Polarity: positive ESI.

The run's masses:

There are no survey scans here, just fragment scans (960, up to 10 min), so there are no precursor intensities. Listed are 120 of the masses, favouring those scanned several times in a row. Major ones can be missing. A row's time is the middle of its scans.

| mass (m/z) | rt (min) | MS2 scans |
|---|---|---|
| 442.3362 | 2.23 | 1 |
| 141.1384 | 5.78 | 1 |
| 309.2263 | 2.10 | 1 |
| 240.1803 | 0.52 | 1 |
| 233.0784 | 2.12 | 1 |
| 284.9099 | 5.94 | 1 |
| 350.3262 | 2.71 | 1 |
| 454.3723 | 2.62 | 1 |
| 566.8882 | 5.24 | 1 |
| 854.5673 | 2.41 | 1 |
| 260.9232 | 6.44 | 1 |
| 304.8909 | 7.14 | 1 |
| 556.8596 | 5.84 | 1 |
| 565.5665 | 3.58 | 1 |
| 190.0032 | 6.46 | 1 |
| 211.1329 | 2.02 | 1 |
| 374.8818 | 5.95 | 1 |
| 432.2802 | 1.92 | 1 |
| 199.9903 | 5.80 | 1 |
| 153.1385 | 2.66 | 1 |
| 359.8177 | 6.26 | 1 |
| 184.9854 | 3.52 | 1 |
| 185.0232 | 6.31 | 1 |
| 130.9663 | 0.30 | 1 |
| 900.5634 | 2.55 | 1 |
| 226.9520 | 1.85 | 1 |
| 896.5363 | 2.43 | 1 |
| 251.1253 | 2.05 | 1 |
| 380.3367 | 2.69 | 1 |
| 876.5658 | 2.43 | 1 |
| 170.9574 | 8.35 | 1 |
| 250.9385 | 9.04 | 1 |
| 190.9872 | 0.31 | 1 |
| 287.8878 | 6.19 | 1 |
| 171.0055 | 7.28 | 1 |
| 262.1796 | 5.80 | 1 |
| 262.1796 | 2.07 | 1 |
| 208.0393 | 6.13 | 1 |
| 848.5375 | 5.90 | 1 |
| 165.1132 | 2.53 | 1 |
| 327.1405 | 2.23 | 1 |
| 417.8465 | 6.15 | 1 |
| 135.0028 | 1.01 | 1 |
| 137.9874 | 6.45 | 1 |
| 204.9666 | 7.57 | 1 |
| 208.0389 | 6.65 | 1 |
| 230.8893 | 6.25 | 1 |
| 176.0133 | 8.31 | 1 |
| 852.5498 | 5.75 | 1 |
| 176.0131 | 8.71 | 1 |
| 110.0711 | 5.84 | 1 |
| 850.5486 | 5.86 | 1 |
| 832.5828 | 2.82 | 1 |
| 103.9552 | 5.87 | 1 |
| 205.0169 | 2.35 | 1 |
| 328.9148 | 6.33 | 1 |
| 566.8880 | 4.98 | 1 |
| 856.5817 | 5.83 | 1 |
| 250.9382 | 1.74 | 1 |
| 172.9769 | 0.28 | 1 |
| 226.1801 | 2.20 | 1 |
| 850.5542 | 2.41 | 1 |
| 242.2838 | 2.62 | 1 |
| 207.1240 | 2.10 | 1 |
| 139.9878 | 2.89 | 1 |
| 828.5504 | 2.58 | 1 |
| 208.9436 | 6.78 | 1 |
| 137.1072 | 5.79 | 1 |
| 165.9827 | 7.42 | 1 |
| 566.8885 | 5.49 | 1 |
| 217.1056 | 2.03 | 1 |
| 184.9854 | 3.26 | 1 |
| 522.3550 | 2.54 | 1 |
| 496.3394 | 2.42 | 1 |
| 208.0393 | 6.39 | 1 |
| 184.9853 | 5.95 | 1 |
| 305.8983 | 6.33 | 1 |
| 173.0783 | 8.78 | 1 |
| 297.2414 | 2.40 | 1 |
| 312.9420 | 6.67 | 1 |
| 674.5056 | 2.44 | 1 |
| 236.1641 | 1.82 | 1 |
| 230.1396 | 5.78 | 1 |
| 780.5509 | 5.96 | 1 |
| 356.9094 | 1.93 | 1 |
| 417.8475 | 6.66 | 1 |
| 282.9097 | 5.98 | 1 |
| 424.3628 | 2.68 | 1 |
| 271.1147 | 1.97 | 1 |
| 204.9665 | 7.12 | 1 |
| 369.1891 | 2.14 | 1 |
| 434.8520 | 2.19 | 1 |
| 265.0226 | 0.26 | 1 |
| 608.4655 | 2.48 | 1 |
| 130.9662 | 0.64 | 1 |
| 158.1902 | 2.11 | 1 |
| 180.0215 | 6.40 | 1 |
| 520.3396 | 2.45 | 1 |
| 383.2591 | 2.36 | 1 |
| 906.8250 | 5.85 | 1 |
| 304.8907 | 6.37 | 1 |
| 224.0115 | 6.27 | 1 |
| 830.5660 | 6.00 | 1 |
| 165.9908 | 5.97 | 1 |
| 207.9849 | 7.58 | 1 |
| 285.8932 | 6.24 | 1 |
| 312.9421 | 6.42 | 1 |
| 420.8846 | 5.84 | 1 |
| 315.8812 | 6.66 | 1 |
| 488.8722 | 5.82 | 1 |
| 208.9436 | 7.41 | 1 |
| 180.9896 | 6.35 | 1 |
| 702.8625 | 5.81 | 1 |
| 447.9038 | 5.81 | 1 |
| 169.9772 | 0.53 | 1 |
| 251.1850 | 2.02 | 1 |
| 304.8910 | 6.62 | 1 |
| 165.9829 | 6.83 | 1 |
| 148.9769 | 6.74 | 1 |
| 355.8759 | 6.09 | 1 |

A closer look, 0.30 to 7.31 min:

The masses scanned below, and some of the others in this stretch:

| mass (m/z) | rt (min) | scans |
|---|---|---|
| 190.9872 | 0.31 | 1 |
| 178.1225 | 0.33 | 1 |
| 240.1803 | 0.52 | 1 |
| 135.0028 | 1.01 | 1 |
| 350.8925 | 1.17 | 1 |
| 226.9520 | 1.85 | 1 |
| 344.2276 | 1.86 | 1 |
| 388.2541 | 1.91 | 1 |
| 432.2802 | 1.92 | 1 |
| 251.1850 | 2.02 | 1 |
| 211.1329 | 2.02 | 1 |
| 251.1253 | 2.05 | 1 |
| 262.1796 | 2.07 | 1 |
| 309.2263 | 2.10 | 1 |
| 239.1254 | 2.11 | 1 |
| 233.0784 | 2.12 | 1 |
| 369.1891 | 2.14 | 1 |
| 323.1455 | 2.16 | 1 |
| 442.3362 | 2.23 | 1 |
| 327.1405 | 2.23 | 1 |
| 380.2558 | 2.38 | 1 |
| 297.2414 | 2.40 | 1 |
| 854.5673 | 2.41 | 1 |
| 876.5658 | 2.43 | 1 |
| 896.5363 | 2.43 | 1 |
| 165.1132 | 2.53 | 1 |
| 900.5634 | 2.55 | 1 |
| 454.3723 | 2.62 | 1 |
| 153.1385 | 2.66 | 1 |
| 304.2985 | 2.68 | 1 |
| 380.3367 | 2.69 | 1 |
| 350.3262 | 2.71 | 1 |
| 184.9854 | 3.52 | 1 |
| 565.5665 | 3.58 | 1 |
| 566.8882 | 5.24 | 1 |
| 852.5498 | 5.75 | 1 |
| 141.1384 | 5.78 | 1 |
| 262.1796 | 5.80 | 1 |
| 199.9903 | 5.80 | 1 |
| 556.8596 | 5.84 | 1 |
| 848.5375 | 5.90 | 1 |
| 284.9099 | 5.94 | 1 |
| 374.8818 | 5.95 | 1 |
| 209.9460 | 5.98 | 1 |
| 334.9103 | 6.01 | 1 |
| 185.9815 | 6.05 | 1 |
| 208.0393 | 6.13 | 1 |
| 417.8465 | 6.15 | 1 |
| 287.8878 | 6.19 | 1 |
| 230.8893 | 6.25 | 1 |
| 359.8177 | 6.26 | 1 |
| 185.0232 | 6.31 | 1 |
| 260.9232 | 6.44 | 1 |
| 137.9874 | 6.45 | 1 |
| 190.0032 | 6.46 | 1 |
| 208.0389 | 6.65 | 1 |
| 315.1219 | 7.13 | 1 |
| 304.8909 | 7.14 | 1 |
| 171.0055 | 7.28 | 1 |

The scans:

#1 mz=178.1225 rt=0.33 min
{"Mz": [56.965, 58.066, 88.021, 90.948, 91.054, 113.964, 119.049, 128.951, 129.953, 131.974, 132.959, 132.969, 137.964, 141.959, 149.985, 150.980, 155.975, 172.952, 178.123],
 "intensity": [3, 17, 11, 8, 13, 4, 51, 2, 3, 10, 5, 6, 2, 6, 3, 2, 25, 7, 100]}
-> The ion is C11H16NO+.
Candidates for C11H16NO [M]+, with the chance of each: (2-formylphenyl)methyl-trimethylazanium, C[N+](C)(C)Cc1ccccc1C=O, p=14%; trimethyl(phenacyl)azanium, C[N+](C)(C)CC(=O)c1ccccc1, p=14%; (3-formylphenyl)methyl-trimethylazanium, C[N+](C)(C)Cc1cccc(C=O)c1, p=11%; (4-formylphenyl)methyl-trimethylazanium, C[N+](C)(C)Cc1ccc(C=O)cc1, p=7%; other, p=54%
Assigned peaks: 58.066 C3H8N+ loss of C8H8O; 91.054 C7H7+ loss of C4H9NO; 119.049 C8H7O+ loss of C3H9N; 178.123 C11H16NO+ precursor

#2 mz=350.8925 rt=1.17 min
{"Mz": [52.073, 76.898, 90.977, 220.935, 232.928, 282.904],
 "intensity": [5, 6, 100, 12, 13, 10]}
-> Likely inorganic or metal-containing ion.

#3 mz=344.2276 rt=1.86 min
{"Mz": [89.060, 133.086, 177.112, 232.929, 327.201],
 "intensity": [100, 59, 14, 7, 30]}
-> Best structure, with high confidence: heptaethylene glycol, OCCOCCOCCOCCOCCOCCOCCO (C14H30O8, [M+NH4]+). Likely class: Organooxygen compounds.
Candidates for C14H30O8 [M+NH4]+, with the chance of each: heptaethylene glycol, OCCOCCOCCOCCOCCOCCOCCO, p=95%; other, p=5%
Assigned peaks: 89.060 C4H9O2+ (piece *CCOCCO); 133.086 C6H13O3+ (piece *CCOCCOCCO); 177.112 C8H17O4+ (piece *CCOCCOCCOCCO); 327.201 C14H31O8+ loss of NH3

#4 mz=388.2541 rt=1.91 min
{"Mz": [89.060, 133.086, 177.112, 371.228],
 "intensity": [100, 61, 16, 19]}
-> [M+NH4]+ of C16H34O9: Octaethylene glycol, OCCOCCOCCOCCOCCOCCOCCOCCO, or an isomer much like it. Likely class: Organooxygen compounds.
Candidates for C16H34O9 [M+NH4]+, with the chance of each: Octaethylene glycol, OCCOCCOCCOCCOCCOCCOCCOCCO, p=45%; other, p=55%
Assigned peaks: 89.060 C4H9O2+; 133.086 C6H13O3+; 177.112 C8H17O4+; 371.228 C16H35O9+ loss of NH3

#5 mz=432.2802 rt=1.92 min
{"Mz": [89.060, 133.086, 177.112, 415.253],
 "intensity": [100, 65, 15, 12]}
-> [M+NH4]+ of C18H38O10: Nonaethylene glycol, OCCOCCOCCOCCOCCOCCOCCOCCOCCO, or an isomer much like it. Likely class: Organooxygen compounds.
Candidates for C18H38O10 [M+NH4]+, with the chance of each: Nonaethylene glycol, OCCOCCOCCOCCOCCOCCOCCOCCOCCO, p=44%; other, p=56%
Assigned peaks: 89.060 C4H9O2+; 133.086 C6H13O3+; 177.112 C8H17O4+; 415.253 C18H39O10+ loss of NH3

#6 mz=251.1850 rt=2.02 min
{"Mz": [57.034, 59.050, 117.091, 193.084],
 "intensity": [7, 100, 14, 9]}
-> Tentatively Tetrapropylene glycol, CC(O)COC(C)COC(C)COC(C)CO or a related isomer (C12H26O5, [M+H]+). Likely class: Organooxygen compounds.
Candidates for C12H26O5 [M+H]+, with the chance of each: Tetrapropylene glycol, CC(O)COC(C)COC(C)COC(C)CO, p=32%; CC(O)COCC(C)OC(C)COCC(C)O, p=7%; 1-[2-[2-(2-hydroxypropoxy)propoxy]propoxy]propan-2-ol, CC(O)COCC(C)OCC(C)OCC(C)O, p=6%; 3-[3-[3-(3-hydroxypropoxy)propoxy]propoxy]propan-1-ol, OCCCOCCCOCCCOCCCO, p=4%; other, p=51%
Assigned peaks: 57.034 C3H5O+; 59.050 C3H7O+ loss of C9H20O4; 117.091 C6H13O2+ loss of C6H14O3

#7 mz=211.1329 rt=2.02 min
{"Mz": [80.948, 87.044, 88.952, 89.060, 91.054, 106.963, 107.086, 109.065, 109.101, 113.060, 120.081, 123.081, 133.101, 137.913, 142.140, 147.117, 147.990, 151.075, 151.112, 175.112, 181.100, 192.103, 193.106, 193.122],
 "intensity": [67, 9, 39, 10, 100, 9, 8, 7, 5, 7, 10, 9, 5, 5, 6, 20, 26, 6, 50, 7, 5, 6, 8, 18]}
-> C12H19O3+; most likely C12H18O3 as [M+H]+. No structure assigned.
Assigned peaks: 87.044 C4H7O2+ loss of C8H12O; 91.054 C7H7+ loss of C5H12O3; 107.086 C8H11+ loss of C4H8O3; 109.065 C7H9O+ loss of C5H10O2; 109.101 C8H13+ loss of C4H6O3; 113.060 C6H9O2+ loss of C6H10O; 123.081 C8H11O+ loss of C4H8O2; 133.101 C10H13+ loss of C2H6O3; 147.117 C11H15+ loss of CH2O2 + H2O; 151.075 C9H11O2+ loss of C3H8O; 151.112 C10H15O+ loss of C2H4O2; 175.112 C12H15O+ loss of 2 H2O; 193.122 C12H17O2+ loss of H2O

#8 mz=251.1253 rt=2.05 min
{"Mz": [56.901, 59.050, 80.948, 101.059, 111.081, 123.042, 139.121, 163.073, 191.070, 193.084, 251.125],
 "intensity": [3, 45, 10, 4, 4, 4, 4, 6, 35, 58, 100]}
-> The ion is C12H20NaO4+.
Assigned peaks: 59.050 C3H7O+ loss of C9H13NaO3; 101.059 C5H9O2+ loss of C7H11NaO2; 111.081 C7H11O+ loss of C5H9NaO3; 123.042 C5H8NaO2+ loss of C7H12O2; 163.073 C8H12NaO2+ loss of C4H8O2; 193.084 C9H14NaO3+ loss of C3H6O; 251.125 C12H20NaO4+ precursor

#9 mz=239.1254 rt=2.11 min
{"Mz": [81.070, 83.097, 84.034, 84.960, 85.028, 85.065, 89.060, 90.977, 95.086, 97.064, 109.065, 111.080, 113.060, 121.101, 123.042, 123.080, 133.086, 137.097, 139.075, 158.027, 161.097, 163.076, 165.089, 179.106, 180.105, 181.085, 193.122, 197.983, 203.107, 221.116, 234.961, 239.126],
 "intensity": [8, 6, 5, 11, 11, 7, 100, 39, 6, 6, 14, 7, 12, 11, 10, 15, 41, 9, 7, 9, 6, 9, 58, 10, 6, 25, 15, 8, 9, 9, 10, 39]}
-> Ion formula probably C11H20NaO4+. The call may need more than this one scan.
Assigned peaks: 81.070 C6H9+ loss of C5H11NaO4; 85.028 C4H5O2+ loss of C7H15NaO2; 85.065 C5H9O+ loss of C6H11NaO3; 89.060 C4H9O2+ loss of C7H11NaO2; 95.086 C7H11+ loss of C4H9NaO4; 97.064 C6H9O+ loss of C5H11NaO3; 109.065 C7H9O+; 111.080 C7H11O+ loss of C4H9NaO3; 113.060 C6H9O2+ loss of C5H11NaO2; 121.101 C9H13+; 123.042 C5H8NaO2+ loss of C6H12O2; 123.080 C8H11O+; 133.086 C6H13O3+ loss of C5H7NaO; 137.097 C9H13O+; 139.075 C8H11O2+; 161.097 C11H13O+; 165.089 C8H14NaO2+ loss of C3H6O2; 179.106 C11H15O2+; 181.085 C8H14NaO3+ loss of C3H6O; 239.126 C11H20NaO4+ precursor

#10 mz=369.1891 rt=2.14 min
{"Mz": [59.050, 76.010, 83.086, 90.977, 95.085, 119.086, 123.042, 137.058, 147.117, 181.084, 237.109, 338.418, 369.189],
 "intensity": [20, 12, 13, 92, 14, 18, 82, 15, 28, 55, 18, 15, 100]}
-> Formula: undetermined. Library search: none.

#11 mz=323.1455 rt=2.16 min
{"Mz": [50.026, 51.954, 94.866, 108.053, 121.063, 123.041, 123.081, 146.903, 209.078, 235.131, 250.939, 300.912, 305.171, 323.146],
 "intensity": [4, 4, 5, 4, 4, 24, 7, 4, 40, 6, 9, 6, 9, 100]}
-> Ion formula probably C15H24NaO6+. This scan alone may not settle the call.
Assigned peaks: 121.063 C6H10NaO+; 123.041 C5H8NaO2+; 123.081 C8H11O+; 209.078 C9H14NaO4+ loss of C6H10O2; 235.131 C12H20NaO3+ loss of C3H4O3; 323.146 C15H24NaO6+ precursor

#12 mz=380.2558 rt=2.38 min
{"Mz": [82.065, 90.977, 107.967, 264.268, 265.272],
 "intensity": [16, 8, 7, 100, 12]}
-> Formula: undetermined. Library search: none.

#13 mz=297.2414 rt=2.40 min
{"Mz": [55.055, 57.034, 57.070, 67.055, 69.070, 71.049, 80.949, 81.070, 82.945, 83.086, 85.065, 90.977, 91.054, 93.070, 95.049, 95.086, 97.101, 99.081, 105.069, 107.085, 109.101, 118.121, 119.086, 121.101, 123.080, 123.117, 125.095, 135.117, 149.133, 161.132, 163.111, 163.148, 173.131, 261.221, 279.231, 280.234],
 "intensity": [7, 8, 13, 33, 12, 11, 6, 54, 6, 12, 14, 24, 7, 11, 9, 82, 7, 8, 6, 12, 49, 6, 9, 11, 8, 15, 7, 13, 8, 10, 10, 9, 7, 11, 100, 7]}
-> A weak lead: FA 18:2;O, C18H32O3, [M+H]+.
Assigned peaks: 55.055 C4H7+; 57.034 C3H5O+; 57.070 C4H9+; 67.055 C5H7+; 69.070 C5H9+; 71.049 C4H7O+; 81.070 C6H9+; 83.086 C6H11+; 85.065 C5H9O+; 91.054 C7H7+; 93.070 C7H9+; 95.049 C6H7O+; 95.086 C7H11+; 97.101 C7H13+; 99.081 C6H11O+ loss of C12H22O2; 107.085 C8H11+ loss of C10H22O3; 109.101 C8H13+ loss of C10H20O3; 119.086 C9H11+; 121.101 C9H13+ loss of C9H20O3; 123.080 C8H11O+ loss of C10H22O2; 123.117 C9H15+ loss of C9H18O3; 125.095 C8H13O+ loss of C10H20O2; 135.117 C10H15+ loss of C8H18O3; 149.133 C11H17+ loss of C7H16O3; 161.132 C12H17+; 163.111 C11H15O+; 163.148 C12H19+ loss of C6H14O3; 261.221 C18H29O+ loss of 2 H2O; 279.231 C18H31O2+ loss of H2O

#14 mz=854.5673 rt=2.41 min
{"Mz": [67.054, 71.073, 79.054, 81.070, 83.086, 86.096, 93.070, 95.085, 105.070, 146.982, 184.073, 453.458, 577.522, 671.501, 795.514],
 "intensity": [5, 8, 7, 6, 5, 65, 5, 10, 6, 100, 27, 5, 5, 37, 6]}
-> A weak lead: PC 40:7, C48H82NO8P, [M+Na]+.
Assigned peaks: 67.054 C5H7+; 79.054 C6H7+; 81.070 C6H9+; 83.086 C6H11+; 86.096 C5H12N+; 93.070 C7H9+; 95.085 C7H11+; 105.070 C8H9+; 146.982 C2H5NaO4P+

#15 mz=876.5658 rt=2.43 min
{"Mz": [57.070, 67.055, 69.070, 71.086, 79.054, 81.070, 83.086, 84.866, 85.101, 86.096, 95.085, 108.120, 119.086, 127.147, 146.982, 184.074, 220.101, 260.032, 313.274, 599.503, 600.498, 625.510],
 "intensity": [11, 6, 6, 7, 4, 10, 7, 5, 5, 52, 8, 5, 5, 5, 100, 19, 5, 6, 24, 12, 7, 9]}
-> Formula: undetermined. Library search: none.

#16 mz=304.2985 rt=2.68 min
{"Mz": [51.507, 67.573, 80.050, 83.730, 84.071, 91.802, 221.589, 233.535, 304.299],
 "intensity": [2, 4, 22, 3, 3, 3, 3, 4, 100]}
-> Ion formula probably C21H38N+. This scan alone may not settle the call.

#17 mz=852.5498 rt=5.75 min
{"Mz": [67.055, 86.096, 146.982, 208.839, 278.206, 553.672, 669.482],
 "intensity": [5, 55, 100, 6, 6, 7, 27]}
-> A weak lead: PC 40:8, C48H80NO8P, [M+Na]+.
Assigned peaks: 67.055 C5H7+; 86.096 C5H12N+; 146.982 C2H5NaO4P+

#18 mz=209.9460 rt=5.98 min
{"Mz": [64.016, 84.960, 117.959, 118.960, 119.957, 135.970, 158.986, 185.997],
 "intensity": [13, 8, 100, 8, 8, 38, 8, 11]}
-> Likely inorganic or metal-containing ion.

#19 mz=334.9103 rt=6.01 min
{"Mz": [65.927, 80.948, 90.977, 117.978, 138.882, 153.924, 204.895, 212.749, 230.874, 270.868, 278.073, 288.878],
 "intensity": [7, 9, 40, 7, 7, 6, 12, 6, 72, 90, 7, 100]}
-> Likely inorganic or metal-containing ion.

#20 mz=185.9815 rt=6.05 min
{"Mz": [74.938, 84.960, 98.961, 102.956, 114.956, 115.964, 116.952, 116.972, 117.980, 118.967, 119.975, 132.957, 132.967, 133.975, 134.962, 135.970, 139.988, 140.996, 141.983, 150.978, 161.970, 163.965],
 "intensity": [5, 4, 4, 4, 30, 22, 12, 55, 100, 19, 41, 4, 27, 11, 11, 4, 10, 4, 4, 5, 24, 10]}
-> Likely inorganic or metal-containing ion.

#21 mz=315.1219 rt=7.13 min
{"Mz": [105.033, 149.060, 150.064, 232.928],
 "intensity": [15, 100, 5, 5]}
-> Formula candidates: C18H19O5+ 0.63. If right, neutral C18H18O5, [M+H]+. Assuming C18H19O5+: assigned ions: 149.060 C9H9O2+, 105.033 C7H5O+. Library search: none.

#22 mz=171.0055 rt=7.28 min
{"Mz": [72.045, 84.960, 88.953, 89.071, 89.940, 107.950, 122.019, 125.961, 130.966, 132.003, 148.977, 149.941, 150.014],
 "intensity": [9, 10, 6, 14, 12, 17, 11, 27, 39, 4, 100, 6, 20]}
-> Likely inorganic or metal-containing ion.

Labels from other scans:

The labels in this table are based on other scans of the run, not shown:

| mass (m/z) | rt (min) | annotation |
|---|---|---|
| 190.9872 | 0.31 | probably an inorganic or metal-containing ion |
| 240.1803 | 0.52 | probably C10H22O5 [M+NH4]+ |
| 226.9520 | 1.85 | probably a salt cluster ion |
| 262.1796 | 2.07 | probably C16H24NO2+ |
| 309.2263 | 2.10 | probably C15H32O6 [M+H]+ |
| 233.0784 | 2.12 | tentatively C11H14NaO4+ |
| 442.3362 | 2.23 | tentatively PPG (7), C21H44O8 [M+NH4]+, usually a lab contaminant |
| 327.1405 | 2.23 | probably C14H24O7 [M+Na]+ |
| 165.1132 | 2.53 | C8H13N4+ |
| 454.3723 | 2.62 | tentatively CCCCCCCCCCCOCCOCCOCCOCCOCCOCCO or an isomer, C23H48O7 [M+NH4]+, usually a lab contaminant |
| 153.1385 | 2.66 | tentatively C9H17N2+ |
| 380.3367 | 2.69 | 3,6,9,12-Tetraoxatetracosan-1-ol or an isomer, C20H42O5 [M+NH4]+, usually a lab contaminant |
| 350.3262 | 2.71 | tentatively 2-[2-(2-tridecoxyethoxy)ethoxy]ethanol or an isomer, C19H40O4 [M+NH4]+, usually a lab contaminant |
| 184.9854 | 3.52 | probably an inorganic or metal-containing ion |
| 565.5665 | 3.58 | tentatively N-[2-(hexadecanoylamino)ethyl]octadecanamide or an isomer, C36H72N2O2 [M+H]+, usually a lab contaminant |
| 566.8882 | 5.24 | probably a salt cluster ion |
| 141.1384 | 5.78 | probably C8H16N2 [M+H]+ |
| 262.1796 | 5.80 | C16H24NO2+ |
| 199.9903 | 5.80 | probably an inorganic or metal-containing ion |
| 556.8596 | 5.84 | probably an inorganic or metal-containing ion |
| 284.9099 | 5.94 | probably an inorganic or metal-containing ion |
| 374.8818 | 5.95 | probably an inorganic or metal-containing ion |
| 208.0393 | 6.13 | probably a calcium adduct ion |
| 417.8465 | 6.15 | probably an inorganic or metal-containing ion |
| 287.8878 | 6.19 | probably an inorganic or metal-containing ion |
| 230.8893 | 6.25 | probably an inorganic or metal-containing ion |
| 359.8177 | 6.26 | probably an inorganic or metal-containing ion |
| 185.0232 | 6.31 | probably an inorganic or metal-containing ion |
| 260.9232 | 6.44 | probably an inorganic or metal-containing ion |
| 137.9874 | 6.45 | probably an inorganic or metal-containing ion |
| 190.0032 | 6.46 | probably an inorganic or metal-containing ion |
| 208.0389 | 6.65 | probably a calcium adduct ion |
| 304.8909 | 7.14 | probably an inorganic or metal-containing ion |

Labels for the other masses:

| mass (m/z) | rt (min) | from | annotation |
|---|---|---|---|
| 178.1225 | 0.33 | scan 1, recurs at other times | C11H16NO+ (perhaps background, or a peak's tail) |
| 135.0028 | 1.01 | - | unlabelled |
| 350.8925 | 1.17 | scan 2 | probably an inorganic or metal-containing ion |
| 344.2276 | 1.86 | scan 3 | heptaethylene glycol, C14H30O8 [M+NH4]+, usually a lab contaminant |
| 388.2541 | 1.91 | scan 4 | Octaethylene glycol or an isomer, C16H34O9 [M+NH4]+, usually a lab contaminant |
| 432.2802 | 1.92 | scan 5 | Nonaethylene glycol or an isomer, C18H38O10 [M+NH4]+, usually a lab contaminant |
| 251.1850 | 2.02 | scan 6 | tentatively Tetrapropylene glycol or an isomer, C12H26O5 [M+H]+, usually a lab contaminant |
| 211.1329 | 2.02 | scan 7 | probably C12H18O3 [M+H]+ |
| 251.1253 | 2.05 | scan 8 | C12H20NaO4+ |
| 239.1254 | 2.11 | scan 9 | tentatively C11H20NaO4+ |
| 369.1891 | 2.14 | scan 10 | unlabelled |
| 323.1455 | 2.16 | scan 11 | tentatively C15H24NaO6+ |
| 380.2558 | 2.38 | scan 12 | unlabelled |
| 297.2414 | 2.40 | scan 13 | tentatively FA 18:2;O, C18H32O3 [M+H]+ |
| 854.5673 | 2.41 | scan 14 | tentatively PC 40:7, C48H82NO8P [M+Na]+ |
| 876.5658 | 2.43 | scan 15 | unlabelled |
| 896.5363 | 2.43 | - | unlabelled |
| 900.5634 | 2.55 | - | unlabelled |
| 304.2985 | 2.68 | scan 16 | tentatively C21H38N+ |
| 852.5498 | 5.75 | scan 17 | tentatively PC 40:8, C48H80NO8P [M+Na]+ |
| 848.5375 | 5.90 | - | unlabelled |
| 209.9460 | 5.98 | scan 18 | probably an inorganic or metal-containing ion |
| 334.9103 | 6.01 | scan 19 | probably an inorganic or metal-containing ion |
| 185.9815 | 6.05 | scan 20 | probably an inorganic or metal-containing ion |
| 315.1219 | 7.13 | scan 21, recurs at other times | unlabelled (perhaps background, or a peak's tail) |
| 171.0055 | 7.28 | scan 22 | probably an inorganic or metal-containing ion |